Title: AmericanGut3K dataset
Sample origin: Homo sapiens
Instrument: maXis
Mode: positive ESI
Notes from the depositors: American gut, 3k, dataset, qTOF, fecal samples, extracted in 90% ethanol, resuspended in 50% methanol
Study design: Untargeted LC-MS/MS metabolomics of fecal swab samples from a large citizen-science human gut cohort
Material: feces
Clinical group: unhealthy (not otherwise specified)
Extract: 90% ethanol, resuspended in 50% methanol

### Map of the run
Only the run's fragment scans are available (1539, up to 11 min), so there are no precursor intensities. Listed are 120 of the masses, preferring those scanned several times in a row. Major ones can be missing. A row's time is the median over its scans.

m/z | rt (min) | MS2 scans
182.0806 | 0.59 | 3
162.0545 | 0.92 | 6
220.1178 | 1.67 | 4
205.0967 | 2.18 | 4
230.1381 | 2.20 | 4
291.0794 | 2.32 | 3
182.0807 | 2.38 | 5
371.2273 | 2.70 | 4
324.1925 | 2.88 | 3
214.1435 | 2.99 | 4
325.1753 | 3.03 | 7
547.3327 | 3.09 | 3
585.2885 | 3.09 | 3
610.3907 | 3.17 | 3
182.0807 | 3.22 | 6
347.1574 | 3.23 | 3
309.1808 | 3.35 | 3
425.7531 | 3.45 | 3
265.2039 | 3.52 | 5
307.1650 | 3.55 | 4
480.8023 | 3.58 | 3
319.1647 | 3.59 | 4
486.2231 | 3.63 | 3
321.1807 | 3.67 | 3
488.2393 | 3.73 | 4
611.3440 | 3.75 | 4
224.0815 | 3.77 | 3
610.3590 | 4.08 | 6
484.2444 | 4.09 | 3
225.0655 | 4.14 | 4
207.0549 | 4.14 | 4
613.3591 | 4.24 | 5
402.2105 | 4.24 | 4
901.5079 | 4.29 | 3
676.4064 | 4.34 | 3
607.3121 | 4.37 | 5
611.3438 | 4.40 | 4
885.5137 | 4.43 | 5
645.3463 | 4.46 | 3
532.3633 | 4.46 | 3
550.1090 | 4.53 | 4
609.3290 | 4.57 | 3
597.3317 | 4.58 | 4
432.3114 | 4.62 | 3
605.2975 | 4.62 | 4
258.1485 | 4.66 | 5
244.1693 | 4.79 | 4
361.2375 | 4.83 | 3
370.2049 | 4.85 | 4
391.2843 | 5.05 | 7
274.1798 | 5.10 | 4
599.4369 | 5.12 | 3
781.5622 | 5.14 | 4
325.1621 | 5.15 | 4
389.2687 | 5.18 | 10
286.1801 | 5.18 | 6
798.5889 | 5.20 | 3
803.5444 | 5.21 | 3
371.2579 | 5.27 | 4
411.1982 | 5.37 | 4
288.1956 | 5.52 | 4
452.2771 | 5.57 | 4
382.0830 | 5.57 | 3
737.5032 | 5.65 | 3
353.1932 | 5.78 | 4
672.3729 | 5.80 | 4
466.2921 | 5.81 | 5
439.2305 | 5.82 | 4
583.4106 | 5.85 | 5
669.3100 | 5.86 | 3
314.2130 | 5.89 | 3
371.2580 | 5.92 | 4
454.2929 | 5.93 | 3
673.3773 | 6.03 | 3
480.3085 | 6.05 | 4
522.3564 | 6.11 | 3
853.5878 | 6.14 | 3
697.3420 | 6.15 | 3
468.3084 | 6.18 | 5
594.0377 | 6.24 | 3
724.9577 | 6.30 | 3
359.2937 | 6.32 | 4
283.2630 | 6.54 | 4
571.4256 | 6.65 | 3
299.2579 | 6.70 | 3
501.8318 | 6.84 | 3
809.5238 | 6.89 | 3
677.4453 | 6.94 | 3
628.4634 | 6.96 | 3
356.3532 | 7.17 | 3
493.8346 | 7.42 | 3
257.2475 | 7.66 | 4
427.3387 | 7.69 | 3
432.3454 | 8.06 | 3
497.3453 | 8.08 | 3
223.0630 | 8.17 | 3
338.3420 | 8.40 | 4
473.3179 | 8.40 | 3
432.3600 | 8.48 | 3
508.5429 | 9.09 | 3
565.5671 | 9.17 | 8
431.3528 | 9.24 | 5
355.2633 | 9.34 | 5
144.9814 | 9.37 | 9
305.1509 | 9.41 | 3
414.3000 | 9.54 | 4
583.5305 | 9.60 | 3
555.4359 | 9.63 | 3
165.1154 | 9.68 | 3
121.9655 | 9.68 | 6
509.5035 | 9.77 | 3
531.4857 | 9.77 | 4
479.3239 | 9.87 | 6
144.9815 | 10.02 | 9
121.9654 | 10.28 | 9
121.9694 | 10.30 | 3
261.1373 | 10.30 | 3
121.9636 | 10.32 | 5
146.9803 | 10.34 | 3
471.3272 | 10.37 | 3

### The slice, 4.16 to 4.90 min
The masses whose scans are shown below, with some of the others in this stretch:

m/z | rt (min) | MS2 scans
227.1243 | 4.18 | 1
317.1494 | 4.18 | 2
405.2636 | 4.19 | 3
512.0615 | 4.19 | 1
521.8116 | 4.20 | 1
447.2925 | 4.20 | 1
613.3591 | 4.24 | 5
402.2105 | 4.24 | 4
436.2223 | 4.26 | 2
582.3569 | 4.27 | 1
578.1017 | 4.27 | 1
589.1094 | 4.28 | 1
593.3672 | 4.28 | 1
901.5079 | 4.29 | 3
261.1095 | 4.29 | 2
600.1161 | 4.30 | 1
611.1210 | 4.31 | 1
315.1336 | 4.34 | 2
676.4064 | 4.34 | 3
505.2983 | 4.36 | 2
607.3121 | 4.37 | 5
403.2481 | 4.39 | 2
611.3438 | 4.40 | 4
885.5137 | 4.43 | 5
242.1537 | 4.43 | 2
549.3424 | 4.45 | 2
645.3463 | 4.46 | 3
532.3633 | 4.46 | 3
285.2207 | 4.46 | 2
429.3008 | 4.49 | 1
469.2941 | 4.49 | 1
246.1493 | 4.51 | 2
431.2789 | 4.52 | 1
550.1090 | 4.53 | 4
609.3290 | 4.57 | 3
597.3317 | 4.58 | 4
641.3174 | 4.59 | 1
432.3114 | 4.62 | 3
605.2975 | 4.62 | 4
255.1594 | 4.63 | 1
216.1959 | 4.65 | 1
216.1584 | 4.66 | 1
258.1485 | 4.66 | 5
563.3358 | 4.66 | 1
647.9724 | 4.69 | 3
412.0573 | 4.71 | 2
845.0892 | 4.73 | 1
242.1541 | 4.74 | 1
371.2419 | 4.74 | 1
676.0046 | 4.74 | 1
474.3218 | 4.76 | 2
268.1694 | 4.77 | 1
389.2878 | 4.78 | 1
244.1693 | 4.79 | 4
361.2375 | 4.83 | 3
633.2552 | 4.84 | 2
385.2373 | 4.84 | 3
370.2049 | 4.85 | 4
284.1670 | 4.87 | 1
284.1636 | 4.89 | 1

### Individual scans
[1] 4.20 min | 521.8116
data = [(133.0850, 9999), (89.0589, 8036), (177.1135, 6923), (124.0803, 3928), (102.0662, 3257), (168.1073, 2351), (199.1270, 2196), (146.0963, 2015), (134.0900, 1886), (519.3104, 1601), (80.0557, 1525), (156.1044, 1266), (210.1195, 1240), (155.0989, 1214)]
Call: Low-mass fragments fit 146.0963 C10H12N+, 133.0850 C6H13O3+, 102.0662 C3H8N3O+, 89.0589 C4H9O2+. No confident formula. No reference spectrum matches.

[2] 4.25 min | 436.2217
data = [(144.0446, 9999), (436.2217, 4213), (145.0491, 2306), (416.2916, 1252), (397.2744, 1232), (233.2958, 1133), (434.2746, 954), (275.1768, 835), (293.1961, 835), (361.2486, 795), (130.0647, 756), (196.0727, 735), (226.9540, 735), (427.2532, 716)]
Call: Best ion formula, uncertain: C25H30N3O4+. A better scan would help confirm this. Confidence 0.86.
Peak assignments:
  m/z 130.0647 C9H8N+
  m/z 144.0446 C9H6NO+
  m/z 436.2217 C25H30N3O4+ precursor

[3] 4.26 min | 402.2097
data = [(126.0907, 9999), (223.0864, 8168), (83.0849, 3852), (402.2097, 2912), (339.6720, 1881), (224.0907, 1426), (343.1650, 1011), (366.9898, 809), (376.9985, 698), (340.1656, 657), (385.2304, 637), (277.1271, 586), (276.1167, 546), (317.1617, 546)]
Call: Low-mass fragments fit 126.0907 C7H12NO+, 83.0849 C6H11+. No confident formula. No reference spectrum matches.

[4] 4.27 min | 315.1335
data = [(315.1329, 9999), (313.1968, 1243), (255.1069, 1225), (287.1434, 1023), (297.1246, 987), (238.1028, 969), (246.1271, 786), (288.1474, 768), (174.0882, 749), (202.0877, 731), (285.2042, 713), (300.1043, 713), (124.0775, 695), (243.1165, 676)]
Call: Best ion formula, uncertain: C17H19N2O4+.

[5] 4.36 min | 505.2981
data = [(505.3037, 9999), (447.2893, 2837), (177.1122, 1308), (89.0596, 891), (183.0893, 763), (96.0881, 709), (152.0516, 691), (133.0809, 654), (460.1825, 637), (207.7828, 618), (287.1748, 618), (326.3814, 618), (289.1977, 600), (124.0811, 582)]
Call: Low-mass fragments fit 89.0596 C4H9O2+. No confident formula. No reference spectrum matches.

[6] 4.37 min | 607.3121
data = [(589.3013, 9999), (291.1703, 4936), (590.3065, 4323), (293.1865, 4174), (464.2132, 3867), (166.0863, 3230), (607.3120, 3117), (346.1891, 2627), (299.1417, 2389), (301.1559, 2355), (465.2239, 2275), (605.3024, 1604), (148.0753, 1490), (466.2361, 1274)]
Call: Likely formula C33H42N4O7 ([M+H]+, ion C33H43N4O7+). Confidence 0.94. Class: Tetrapyrroles and derivatives.
Peak assignments:
  m/z 148.0753 C9H10NO+
  m/z 166.0863 C9H12NO2+
  m/z 293.1865 C19H23N3+•
  m/z 299.1417 C22H19O+
  m/z 301.1559 C20H19N3+•
  m/z 346.1891 C22H24N3O+
  m/z 466.2361 C31H32NO3+
  m/z 589.3013 C33H41N4O6+ (loss of H2O)
  m/z 607.3120 C33H43N4O7+ precursor

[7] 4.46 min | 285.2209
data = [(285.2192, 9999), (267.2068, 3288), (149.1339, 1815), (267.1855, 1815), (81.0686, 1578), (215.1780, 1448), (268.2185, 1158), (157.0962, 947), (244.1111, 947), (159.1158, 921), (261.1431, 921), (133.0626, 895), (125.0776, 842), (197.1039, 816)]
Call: Best ion formula, uncertain: C20H29O+.

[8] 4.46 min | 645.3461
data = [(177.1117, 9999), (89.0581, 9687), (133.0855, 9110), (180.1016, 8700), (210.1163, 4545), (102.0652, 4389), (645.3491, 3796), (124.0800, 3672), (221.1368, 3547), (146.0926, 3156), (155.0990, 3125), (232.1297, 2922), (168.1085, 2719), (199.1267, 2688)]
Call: Low-mass fragments fit 133.0855 C6H13O3+. No confident formula. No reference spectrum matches.

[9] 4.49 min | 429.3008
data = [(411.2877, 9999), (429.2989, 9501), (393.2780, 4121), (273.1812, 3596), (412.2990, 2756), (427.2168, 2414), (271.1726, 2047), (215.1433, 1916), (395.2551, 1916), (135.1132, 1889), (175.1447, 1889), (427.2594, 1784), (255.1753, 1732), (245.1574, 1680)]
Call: Best ion formula, uncertain: C27H41O4+. A better scan would help confirm this.

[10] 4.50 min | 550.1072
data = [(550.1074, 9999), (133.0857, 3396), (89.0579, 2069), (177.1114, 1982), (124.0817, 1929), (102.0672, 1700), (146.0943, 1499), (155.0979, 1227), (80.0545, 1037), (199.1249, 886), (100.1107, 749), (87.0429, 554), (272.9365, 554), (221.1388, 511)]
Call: Low-mass fragments fit 133.0857 C6H13O3+. No confident formula. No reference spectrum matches.

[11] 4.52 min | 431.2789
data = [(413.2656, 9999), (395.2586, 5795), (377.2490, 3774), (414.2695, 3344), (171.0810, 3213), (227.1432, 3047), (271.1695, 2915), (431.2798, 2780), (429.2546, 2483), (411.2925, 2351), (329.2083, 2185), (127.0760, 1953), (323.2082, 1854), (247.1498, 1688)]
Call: Composition C26H39O5+; not identified further.

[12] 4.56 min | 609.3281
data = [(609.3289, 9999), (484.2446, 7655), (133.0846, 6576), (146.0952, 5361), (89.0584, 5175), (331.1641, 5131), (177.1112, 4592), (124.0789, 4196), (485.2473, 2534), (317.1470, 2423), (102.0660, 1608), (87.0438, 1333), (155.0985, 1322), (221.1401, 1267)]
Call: Likely formula C33H44N4O7 ([M+H]+, ion C33H45N4O7+). A better scan would help confirm this. Confidence 0.71.
Peak assignments:
  m/z 87.0438 C4H7O2+
  m/z 102.0660 C3H8N3O+
  m/z 146.0952 C10H12N+
  m/z 331.1641 C18H23N2O4+
  m/z 484.2446 C31H34NO4+
  m/z 609.3289 C33H45N4O7+ precursor

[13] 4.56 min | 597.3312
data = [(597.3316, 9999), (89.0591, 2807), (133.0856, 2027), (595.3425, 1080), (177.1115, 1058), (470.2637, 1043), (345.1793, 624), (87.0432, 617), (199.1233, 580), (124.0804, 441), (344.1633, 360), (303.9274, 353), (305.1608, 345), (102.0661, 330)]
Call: Low-mass fragments fit 133.0856 C6H13O3+, 102.0661 C3H8N3O+, 89.0591 C4H9O2+, 87.0432 C4H7O2+. No confident formula. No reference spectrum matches.

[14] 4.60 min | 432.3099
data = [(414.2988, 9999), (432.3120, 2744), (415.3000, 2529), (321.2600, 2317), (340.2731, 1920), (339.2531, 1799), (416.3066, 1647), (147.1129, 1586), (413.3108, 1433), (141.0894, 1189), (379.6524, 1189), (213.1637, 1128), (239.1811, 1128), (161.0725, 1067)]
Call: Composition C26H42NO4+; not identified further.

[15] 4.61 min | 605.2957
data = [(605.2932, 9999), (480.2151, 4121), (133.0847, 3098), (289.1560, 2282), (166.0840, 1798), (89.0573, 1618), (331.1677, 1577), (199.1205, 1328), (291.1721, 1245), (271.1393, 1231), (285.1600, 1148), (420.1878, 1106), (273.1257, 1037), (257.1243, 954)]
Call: Likely formula C33H40N4O7 ([M+H]+, ion C33H41N4O7+). A better scan would help confirm this. Confidence 0.70.
Peak assignments:
  m/z 166.0840 C7H10N4O+•
  m/z 271.1393 C11H19N4O4+
  m/z 273.1257 C20H17O+
  m/z 289.1560 C19H19N3+•
  m/z 291.1721 C19H21N3+•
  m/z 331.1677 C23H23O2+
  m/z 420.1878 C21H28N2O7+•
  m/z 480.2151 C31H30NO4+
  m/z 605.2932 C33H41N4O7+ precursor

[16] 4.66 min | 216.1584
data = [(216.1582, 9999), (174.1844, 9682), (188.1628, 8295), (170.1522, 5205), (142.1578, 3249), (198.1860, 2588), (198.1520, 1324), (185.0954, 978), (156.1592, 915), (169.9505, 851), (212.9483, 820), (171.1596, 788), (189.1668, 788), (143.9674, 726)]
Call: Likely formula C11H21NO3 ([M+H]+, ion C11H22NO3+). A better scan would help confirm this. Confidence 0.81.
Peak assignments:
  m/z 142.1578 C9H20N+ (loss of C2H2O3)
  m/z 170.1522 C10H20NO+ (loss of CH2O2)
  m/z 188.1628 C10H22NO2+ (loss of CO)
  m/z 216.1582 C11H22NO3+ precursor

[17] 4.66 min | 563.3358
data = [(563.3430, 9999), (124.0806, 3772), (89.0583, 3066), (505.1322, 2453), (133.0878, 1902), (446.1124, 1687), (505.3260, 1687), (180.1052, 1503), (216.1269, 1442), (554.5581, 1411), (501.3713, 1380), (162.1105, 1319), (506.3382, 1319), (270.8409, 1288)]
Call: No confident formula. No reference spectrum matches.

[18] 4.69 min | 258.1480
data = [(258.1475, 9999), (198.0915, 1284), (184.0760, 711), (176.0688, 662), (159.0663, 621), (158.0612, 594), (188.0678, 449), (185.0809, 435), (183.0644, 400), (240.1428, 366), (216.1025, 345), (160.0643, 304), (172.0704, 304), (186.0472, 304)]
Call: No confident formula. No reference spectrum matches.

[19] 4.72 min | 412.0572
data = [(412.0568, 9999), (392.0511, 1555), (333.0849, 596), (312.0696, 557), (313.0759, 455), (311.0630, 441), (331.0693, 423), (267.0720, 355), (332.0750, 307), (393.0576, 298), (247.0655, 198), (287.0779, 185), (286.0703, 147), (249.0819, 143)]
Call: Composition C17H13F3N3O4S+; not identified further. Confidence 1.00.
Peak assignments:
  m/z 247.0655 C16H8FN2+
  m/z 287.0779 C16H10F3N2+ (loss of CH3NO4S)
  m/z 311.0630 C14H10F3N2O3+ (loss of C3H3NOS)
  m/z 331.0693 C17H13F2N2OS+ (loss of FNO3)
  m/z 332.0750 C17H11F3N2O2+•
  m/z 393.0576 C17H13F2N3O4S+•
  m/z 412.0568 C17H13F3N3O4S+ precursor

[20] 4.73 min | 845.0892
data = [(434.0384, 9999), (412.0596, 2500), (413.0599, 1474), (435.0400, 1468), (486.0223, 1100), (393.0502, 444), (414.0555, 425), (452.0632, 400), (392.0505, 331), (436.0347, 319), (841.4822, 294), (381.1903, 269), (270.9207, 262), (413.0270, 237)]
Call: Best ion formula, uncertain: C34H24F6N6NaO8S2+. Confidence 0.76.

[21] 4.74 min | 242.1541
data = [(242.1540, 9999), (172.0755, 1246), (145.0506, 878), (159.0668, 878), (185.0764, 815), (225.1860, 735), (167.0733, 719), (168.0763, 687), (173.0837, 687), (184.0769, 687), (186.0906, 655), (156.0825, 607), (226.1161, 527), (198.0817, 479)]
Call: Neutral losses: C4H8 to 186.0906. No confident formula. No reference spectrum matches.

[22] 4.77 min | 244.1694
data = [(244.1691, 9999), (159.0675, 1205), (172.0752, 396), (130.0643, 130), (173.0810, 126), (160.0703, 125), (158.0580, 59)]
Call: HHQ, CCCCCCCc1cc(=O)c2ccccc2[nH]1; C16H21NO, [M+H]+. No standard was run. Confidence 1.00.
Peak assignments:
  m/z 130.0643 C9H8N+ (loss of C7H14O)
  m/z 159.0675 C10H9NO+•
  m/z 172.0752 C11H10NO+ (piece *CCc1cc(=O)c2ccccc2[nH]1)
  m/z 244.1691 C16H22NO+ precursor
Chance of each structure for C16H21NO [M+H]+:
  HHQ, CCCCCCCc1cc(=O)c2ccccc2[nH]1: 100%
  other: 0%

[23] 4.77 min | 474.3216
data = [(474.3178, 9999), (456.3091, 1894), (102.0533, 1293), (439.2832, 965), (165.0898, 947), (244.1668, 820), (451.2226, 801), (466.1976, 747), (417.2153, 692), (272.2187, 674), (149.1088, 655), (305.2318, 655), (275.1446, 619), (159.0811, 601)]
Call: Best ion formula, uncertain: C28H44NO5+. A better scan would help confirm this.

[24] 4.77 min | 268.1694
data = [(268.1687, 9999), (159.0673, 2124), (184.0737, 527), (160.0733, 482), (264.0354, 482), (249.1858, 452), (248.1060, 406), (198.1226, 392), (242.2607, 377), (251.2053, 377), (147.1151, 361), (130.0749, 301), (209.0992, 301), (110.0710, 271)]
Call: Best ion formula, uncertain: C18H22NO+.

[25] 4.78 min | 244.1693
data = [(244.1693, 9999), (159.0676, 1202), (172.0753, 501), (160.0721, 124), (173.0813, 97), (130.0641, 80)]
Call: HHQ, CCCCCCCc1cc(=O)c2ccccc2[nH]1; C16H21NO, [M+H]+. No standard was run. Confidence 1.00.
Peak assignments:
  m/z 130.0641 C9H8N+ (loss of C7H14O)
  m/z 159.0676 C10H9NO+•
  m/z 172.0753 C11H10NO+ (piece *CCc1cc(=O)c2ccccc2[nH]1)
  m/z 244.1693 C16H22NO+ precursor
Chance of each structure for C16H21NO [M+H]+:
  HHQ, CCCCCCCc1cc(=O)c2ccccc2[nH]1: 100%
  other: 0%

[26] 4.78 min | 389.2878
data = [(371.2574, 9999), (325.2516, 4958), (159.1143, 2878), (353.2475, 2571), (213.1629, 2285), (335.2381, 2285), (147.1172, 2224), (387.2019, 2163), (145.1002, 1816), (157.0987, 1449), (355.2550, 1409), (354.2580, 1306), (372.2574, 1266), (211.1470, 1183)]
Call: Low-mass fragments fit 145.1002 C11H13+. No confident formula. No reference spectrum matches.

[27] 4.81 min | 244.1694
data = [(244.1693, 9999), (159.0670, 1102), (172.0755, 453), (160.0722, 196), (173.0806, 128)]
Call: HHQ, CCCCCCCc1cc(=O)c2ccccc2[nH]1; C16H21NO, [M+H]+. No standard was run. Confidence 1.00.
Peak assignments:
  m/z 159.0670 C10H9NO+•
  m/z 172.0755 C11H10NO+ (piece *CCc1cc(=O)c2ccccc2[nH]1)
  m/z 244.1693 C16H22NO+ precursor
Chance of each structure for C16H21NO [M+H]+:
  HHQ, CCCCCCCc1cc(=O)c2ccccc2[nH]1: 100%
  other: 0%

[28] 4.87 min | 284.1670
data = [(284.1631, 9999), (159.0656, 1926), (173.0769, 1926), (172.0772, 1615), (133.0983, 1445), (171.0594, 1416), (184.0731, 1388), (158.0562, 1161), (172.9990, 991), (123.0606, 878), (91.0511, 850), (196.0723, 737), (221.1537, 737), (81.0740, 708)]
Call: No confident formula. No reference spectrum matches.

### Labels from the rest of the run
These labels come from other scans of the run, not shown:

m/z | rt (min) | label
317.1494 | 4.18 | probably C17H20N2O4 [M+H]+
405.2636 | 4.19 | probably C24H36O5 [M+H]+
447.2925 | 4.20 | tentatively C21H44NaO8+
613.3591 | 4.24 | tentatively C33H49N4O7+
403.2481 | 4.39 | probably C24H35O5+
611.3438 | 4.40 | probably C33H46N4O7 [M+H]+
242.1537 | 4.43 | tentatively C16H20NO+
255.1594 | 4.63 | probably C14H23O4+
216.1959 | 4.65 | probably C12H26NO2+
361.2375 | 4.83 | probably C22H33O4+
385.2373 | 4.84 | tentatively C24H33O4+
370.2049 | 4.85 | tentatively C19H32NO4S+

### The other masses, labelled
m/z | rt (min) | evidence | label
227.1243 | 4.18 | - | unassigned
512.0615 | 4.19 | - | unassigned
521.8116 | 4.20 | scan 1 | unassigned
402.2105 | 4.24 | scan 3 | unassigned
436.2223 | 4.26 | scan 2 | tentatively C25H30N3O4+
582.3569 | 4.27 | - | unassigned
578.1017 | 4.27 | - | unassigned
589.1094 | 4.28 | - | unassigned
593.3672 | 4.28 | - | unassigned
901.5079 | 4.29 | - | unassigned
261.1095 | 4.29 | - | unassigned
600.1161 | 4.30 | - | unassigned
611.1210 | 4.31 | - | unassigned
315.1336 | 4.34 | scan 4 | tentatively C17H19N2O4+
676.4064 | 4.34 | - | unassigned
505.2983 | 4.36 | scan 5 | unassigned
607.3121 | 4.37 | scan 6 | probably C33H42N4O7 [M+H]+
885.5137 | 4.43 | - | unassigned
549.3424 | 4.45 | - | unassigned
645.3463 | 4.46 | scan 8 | unassigned
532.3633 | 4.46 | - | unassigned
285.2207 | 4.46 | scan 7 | tentatively C20H29O+
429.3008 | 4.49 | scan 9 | tentatively C27H41O4+
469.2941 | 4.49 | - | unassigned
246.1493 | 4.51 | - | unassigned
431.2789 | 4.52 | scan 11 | probably C26H39O5+
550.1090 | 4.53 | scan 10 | unassigned
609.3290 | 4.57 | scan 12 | probably C33H44N4O7 [M+H]+
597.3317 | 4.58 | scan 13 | unassigned
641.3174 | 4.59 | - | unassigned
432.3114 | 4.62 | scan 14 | probably C26H42NO4+
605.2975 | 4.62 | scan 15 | probably C33H40N4O7 [M+H]+
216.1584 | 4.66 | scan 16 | probably C11H21NO3 [M+H]+
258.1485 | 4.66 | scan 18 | unassigned
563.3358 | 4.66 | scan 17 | unassigned
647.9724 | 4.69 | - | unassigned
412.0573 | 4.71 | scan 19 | C17H13F3N3O4S+
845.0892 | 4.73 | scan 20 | tentatively C34H24F6N6NaO8S2+
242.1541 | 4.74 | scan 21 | unassigned
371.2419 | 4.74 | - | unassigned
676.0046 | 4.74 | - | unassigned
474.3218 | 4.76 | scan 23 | tentatively C28H44NO5+
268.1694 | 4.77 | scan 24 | tentatively C18H22NO+
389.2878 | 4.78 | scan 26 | unassigned
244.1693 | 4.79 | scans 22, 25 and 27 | HHQ, C16H21NO [M+H]+
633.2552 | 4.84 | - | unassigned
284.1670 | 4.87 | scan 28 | unassigned
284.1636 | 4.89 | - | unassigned